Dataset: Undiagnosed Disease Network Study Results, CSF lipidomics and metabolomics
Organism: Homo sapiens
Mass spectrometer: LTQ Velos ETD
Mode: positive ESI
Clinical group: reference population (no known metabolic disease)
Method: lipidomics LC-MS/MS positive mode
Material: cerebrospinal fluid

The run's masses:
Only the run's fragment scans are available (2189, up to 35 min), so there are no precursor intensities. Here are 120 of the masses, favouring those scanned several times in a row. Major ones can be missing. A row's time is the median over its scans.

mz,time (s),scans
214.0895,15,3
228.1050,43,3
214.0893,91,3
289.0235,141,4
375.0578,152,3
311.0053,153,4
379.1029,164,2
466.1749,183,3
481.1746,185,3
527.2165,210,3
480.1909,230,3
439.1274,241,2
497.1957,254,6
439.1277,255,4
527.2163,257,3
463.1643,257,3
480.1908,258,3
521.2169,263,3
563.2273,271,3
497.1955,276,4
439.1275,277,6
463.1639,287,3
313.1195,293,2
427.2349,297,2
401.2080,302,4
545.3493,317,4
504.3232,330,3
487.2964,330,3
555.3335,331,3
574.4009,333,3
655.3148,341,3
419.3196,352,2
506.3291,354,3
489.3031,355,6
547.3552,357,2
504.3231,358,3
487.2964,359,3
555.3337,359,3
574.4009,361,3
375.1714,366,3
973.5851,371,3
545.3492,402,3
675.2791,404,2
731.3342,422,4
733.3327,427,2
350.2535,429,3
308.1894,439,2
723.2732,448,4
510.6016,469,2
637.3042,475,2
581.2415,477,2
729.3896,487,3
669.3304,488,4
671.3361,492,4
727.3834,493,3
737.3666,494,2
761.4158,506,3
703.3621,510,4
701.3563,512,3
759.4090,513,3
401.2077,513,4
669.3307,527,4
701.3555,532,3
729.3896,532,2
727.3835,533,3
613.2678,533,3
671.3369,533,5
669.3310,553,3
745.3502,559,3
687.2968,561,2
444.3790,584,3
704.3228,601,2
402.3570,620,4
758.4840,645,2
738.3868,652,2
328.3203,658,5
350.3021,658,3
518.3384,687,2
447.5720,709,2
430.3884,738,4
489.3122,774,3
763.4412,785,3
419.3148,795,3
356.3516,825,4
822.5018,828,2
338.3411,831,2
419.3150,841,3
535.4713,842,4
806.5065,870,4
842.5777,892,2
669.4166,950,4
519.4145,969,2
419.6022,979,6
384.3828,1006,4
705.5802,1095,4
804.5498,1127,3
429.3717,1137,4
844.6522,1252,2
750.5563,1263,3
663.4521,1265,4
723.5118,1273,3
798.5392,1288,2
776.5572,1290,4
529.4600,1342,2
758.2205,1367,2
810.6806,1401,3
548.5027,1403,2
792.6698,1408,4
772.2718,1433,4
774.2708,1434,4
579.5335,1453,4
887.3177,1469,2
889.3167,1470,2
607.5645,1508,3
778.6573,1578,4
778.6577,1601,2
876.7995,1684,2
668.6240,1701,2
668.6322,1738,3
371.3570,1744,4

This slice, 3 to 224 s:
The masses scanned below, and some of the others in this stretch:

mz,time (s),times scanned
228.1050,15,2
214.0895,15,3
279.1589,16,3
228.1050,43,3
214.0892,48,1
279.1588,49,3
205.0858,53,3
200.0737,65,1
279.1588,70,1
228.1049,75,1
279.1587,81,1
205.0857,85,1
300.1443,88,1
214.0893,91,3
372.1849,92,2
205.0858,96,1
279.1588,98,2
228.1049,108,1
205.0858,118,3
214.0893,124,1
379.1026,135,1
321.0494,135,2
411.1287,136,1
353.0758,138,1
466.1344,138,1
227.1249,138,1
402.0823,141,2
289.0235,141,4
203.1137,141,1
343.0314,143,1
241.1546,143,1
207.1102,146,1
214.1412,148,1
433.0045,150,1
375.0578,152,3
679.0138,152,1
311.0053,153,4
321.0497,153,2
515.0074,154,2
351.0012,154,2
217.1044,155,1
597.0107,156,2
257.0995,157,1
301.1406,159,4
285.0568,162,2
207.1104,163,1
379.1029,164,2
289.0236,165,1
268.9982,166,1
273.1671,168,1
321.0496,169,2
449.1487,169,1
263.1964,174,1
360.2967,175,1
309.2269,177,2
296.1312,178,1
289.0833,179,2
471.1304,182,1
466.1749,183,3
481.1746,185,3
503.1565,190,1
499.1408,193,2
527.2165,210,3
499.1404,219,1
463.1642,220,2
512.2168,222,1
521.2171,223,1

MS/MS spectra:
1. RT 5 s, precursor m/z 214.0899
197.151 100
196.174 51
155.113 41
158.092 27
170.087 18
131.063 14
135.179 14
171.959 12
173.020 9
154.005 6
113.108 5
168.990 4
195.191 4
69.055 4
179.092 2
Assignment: No confident formula. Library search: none.

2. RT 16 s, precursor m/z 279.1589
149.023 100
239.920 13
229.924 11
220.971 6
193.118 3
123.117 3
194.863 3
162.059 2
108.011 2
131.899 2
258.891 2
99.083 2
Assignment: Likely formula C16H22O4 ([M+H]+, ion C16H23O4+). (p = 0.80). Class: Benzene and substituted derivatives. This scan alone may not settle the call.
Assigned peaks:
- 149.023: C8H5O3+

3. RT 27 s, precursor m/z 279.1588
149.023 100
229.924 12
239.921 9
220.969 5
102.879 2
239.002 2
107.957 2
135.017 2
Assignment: Likely formula C16H22O4 ([M+H]+, ion C16H23O4+). (p = 0.92). Class: Benzene and substituted derivatives.
Assigned peaks:
- 149.023: C8H5O3+

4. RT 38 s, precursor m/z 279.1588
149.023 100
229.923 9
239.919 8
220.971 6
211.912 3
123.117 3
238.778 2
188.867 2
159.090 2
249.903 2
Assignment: Likely formula C16H22O4 ([M+H]+, ion C16H23O4+). (p = 0.79). Class: Benzene and substituted derivatives. This scan alone may not settle the call.
Assigned peaks:
- 149.023: C8H5O3+

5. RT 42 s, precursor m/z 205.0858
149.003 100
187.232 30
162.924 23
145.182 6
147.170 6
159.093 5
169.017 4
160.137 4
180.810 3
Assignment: Best ion formula, uncertain: C12H13O3+. This scan alone may not settle the call. Much of the strong signal is not assigned to this ion.

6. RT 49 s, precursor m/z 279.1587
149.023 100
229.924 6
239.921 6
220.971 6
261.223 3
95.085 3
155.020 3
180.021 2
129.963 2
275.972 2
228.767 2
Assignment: Likely formula C16H22O4 ([M+H]+, ion C16H23O4+). (p = 0.91). Class: Benzene and substituted derivatives.
Assigned peaks:
- 149.023: C8H5O3+

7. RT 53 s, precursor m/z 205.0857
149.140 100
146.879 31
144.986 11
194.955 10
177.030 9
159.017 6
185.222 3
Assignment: Best ion formula, uncertain: C12H13O3+. This scan alone may not settle the call. Much of the strong signal is not assigned to this ion.

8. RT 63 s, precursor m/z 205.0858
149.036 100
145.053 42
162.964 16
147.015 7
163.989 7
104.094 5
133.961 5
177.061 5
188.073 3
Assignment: Best ion formula, uncertain: C12H13O3+. This scan alone may not settle the call. Much of the strong signal is not assigned to this ion.

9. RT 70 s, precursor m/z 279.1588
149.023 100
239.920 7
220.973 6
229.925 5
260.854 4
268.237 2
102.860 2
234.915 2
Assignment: Likely formula C16H22O4 ([M+H]+, ion C16H23O4+). (p = 0.89). Class: Benzene and substituted derivatives. This scan alone may not settle the call.
Assigned peaks:
- 149.023: C8H5O3+

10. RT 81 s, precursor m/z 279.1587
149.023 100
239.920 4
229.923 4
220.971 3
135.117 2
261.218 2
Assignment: Likely formula C16H22O4 ([M+H]+, ion C16H23O4+). (p = 0.92). Class: Benzene and substituted derivatives.
Assigned peaks:
- 149.023: C8H5O3+

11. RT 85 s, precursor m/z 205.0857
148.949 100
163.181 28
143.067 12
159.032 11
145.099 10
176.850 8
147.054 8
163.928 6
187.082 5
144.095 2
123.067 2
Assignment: Best ion formula, uncertain: C12H13O3+. This scan alone may not settle the call. Much of the strong signal is not assigned to this ion.

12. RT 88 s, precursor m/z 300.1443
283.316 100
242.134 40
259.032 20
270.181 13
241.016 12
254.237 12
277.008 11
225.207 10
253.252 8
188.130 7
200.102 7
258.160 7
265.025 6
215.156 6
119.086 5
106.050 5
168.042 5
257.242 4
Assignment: Small ions: 119.086 C9H11+, 106.050 C3H8NO3+. No confident formula. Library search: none.

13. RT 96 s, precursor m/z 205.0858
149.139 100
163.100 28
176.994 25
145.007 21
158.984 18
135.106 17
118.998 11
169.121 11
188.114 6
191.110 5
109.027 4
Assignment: Best ion formula, uncertain: C12H13O3+. This scan alone may not settle the call. Much of the strong signal is not assigned to this ion.

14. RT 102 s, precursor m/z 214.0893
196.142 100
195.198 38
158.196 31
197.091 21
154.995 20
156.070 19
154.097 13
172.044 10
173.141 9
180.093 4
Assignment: Best ion formula, uncertain: C10H16NO2S+. This scan alone may not settle the call. Much of the strong signal is not assigned to this ion.

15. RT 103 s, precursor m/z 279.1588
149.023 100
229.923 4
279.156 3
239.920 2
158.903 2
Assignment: Likely formula C16H22O4 ([M+H]+, ion C16H23O4+). (p = 0.92). Class: Benzene and substituted derivatives.
Assigned peaks:
- 279.156: C16H23O4+ (precursor)
- 149.023: C8H5O3+

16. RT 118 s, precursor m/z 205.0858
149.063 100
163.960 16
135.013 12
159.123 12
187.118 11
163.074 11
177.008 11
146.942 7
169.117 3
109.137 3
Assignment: Best ion formula, uncertain: C12H13O3+. This scan alone may not settle the call. Much of the strong signal is not assigned to this ion.

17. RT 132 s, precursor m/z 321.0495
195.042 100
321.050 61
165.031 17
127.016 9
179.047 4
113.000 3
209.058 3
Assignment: Tentative formulas, best first: C8H19O9P2+, score 0.76; C14H15ClNaO5+, score 0.16. Top candidate: [M+H]+ of C8H18O9P2. Under C8H19O9P2+: fragments: 195.042 C6H12O5P+, 179.047 C6H12O4P+, 165.031 C5H10O4P+, 127.016 C2H8O4P+. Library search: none.

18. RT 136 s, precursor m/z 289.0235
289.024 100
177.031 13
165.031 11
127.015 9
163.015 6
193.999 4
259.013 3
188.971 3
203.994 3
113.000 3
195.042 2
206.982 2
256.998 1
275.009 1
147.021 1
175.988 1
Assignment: Likely COP1(=O)OCC2(CO1)COP(=O)(OC)OC2 (C7H14O8P2, [M+H]+). (p = 0.78).
Structure candidates for C7H14O8P2 [M+H]+, most likely first:
- 0.78 COP1(=O)OCC2(CO1)COP(=O)(OC)OC2
- 0.22 not listed
Assigned peaks:
- 289.024: C7H15O8P2+ (precursor)
- 275.009: C6H13O8P2+ loss of CH2
- 259.013: C6H13O7P2+ loss of CH2O
- 256.998: C6H11O7P2+ loss of CH4O
- 206.982: C2H9O7P2+ loss of C5H6O
- 195.042: C6H12O5P+ loss of CH3O3P
- 188.971: C2H7O6P2+
- 177.031: C6H10O4P+
- 165.031: C5H10O4P+
- 163.015: C5H8O4P+
- 147.021: C5H8O3P+
- 127.015: C2H8O4P+
- 113.000: CH6O4P+

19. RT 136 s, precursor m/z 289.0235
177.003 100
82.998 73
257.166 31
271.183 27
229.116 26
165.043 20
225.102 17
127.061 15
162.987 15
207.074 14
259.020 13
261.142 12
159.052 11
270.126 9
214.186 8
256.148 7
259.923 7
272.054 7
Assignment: Composition C7H15O8P2+; not identified further. This scan alone may not settle the call.

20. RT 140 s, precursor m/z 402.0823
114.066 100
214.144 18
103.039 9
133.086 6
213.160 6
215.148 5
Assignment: Small ions: 133.086 C6H13O3+, 114.066 C4H8N3O+, 103.039 C4H7O3+. No confident formula. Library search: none.

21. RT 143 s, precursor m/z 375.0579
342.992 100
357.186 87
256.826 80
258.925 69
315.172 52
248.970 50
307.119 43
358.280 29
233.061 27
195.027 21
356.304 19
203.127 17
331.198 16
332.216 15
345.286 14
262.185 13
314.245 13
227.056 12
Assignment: Best ion formula, uncertain: C9H22NaO10P2+. This ion alone may not settle the call.

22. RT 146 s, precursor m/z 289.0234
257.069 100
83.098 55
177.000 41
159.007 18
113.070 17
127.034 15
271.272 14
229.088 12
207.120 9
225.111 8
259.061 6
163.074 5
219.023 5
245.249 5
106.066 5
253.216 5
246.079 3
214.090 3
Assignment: Composition C7H15O8P2+; not identified further. This scan alone may not settle the call. Much of the strong signal is not assigned to this ion.

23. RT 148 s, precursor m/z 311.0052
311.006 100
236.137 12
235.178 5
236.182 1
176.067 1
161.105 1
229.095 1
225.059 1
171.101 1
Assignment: Best ion formula, uncertain: C7H14NaO8P2+. This ion alone may not settle the call.

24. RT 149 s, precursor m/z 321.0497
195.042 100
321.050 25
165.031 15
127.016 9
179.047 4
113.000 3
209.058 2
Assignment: Tentative formulas, best first: C8H19O9P2+, score 0.55. Top candidate: [M+H]+ of C8H18O9P2. Under C8H19O9P2+: assigned ions: 195.042 C6H12O5P+, 165.031 C5H10O4P+, 127.016 C2H8O4P+. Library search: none.

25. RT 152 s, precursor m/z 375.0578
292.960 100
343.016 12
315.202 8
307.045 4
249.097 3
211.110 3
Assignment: Best ion formula, uncertain: C9H22NaO10P2+. This ion alone may not settle the call. Much of the strong signal is not assigned to this ion.

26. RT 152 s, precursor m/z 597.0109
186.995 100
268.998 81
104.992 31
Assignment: Likely salt cluster ion: C14H21O14Na8+. (p = 0.94)

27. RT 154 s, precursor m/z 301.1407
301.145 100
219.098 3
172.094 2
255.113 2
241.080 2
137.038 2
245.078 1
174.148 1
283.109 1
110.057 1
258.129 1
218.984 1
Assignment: Mass differences fit C4H8 to 245.078. Small ions: 174.148 C9H20NO2+. No confident formula. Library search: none.

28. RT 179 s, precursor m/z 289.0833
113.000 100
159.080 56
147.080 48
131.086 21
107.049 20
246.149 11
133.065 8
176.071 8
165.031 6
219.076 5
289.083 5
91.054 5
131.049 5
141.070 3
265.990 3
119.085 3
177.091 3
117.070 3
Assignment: Tentative formulas, best first: C12H18O6P+, score 0.60; C13H18ClO5+, score 0.11. Top candidate: [M+H]+ of C12H17O6P. Under C12H18O6P+: fragments: 165.031 C5H10O4P+, 159.080 C11H11O+, 147.080 C10H11O+, 133.065 C9H9O+, 131.086 C10H11+, 131.049 C9H7O+, 113.000 CH6O4P+, 107.049 C7H7O+, 91.054 C7H7+. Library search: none.

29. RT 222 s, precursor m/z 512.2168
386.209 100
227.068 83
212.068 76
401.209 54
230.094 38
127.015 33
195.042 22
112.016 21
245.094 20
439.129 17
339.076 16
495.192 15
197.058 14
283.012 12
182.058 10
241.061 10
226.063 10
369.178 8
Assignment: Mass differences fit NH3 to 495.192. Tentative formulas, best first: C21H40NO9P2+, score 0.84. Under C21H40NO9P2+: fragments: 495.192 C21H37O9P2+, 439.129 C17H29O9P2+, 401.209 C20H34O6P+, 386.209 C19H33NO5P+, 339.076 C12H21O7P2+, 283.012 C8H13O7P2+, 245.094 C11H18O4P+, 241.061 C11H14O4P+, 230.094 C10H17NO3P+, 227.068 C7H16O6P+, 226.063 C10H13NO3P+, 212.068 C6H15NO5P+, 197.058 C6H14O5P+, 195.042 C6H12O5P+, 182.058 C5H13NO4P+, 127.015 C2H8O4P+. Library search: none.

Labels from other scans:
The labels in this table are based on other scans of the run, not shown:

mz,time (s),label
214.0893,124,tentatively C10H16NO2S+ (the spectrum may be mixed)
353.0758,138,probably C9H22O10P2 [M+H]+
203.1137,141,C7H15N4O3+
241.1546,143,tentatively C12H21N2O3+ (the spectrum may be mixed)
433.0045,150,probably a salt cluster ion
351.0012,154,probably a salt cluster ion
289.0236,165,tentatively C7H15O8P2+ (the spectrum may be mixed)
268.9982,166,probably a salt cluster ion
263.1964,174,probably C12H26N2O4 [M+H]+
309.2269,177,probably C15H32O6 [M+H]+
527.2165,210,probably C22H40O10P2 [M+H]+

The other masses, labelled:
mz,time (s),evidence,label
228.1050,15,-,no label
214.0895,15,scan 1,no label
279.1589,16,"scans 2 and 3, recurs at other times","probably C16H22O4 [M+H]+ (perhaps background, or a peak's tail)"
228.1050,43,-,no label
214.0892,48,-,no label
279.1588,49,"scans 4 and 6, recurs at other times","probably C16H22O4 [M+H]+ (perhaps background, or a peak's tail)"
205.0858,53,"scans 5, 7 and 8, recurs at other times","tentatively C12H13O3+ (the spectrum may be mixed) (perhaps background, or a peak's tail)"
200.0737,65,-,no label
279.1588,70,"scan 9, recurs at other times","probably C16H22O4 [M+H]+ (perhaps background, or a peak's tail)"
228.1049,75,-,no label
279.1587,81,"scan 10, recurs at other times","probably C16H22O4 [M+H]+ (perhaps background, or a peak's tail)"
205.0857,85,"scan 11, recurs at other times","tentatively C12H13O3+ (the spectrum may be mixed) (perhaps background, or a peak's tail)"
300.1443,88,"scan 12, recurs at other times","no label (perhaps background, or a peak's tail)"
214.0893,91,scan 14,tentatively C10H16NO2S+ (the spectrum may be mixed)
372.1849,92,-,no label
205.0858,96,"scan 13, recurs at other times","tentatively C12H13O3+ (the spectrum may be mixed) (perhaps background, or a peak's tail)"
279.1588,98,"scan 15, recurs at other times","probably C16H22O4 [M+H]+ (perhaps background, or a peak's tail)"
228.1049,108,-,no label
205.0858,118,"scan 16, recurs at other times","tentatively C12H13O3+ (the spectrum may be mixed) (perhaps background, or a peak's tail)"
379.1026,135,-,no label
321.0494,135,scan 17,no label
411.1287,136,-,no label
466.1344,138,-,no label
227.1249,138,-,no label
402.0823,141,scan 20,no label
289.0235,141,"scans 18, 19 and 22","likely COP1(=O)OCC2(CO1)COP(=O)(OC)OC2, C7H14O8P2 [M+H]+, usually a lab contaminant"
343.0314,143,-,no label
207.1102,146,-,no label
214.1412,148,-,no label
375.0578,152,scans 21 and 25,tentatively C9H22NaO10P2+
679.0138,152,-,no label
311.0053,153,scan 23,tentatively C7H14NaO8P2+
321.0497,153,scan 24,no label
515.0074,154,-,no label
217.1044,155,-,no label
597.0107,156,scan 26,probably a salt cluster ion
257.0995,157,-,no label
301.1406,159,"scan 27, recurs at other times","no label (perhaps background, or a peak's tail)"
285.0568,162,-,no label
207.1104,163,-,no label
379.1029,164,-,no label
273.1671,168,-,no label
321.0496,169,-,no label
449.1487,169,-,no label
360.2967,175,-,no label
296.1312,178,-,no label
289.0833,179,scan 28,no label
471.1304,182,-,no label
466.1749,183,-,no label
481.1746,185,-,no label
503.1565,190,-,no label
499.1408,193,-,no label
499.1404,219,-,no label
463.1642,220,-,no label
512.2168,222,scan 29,no label
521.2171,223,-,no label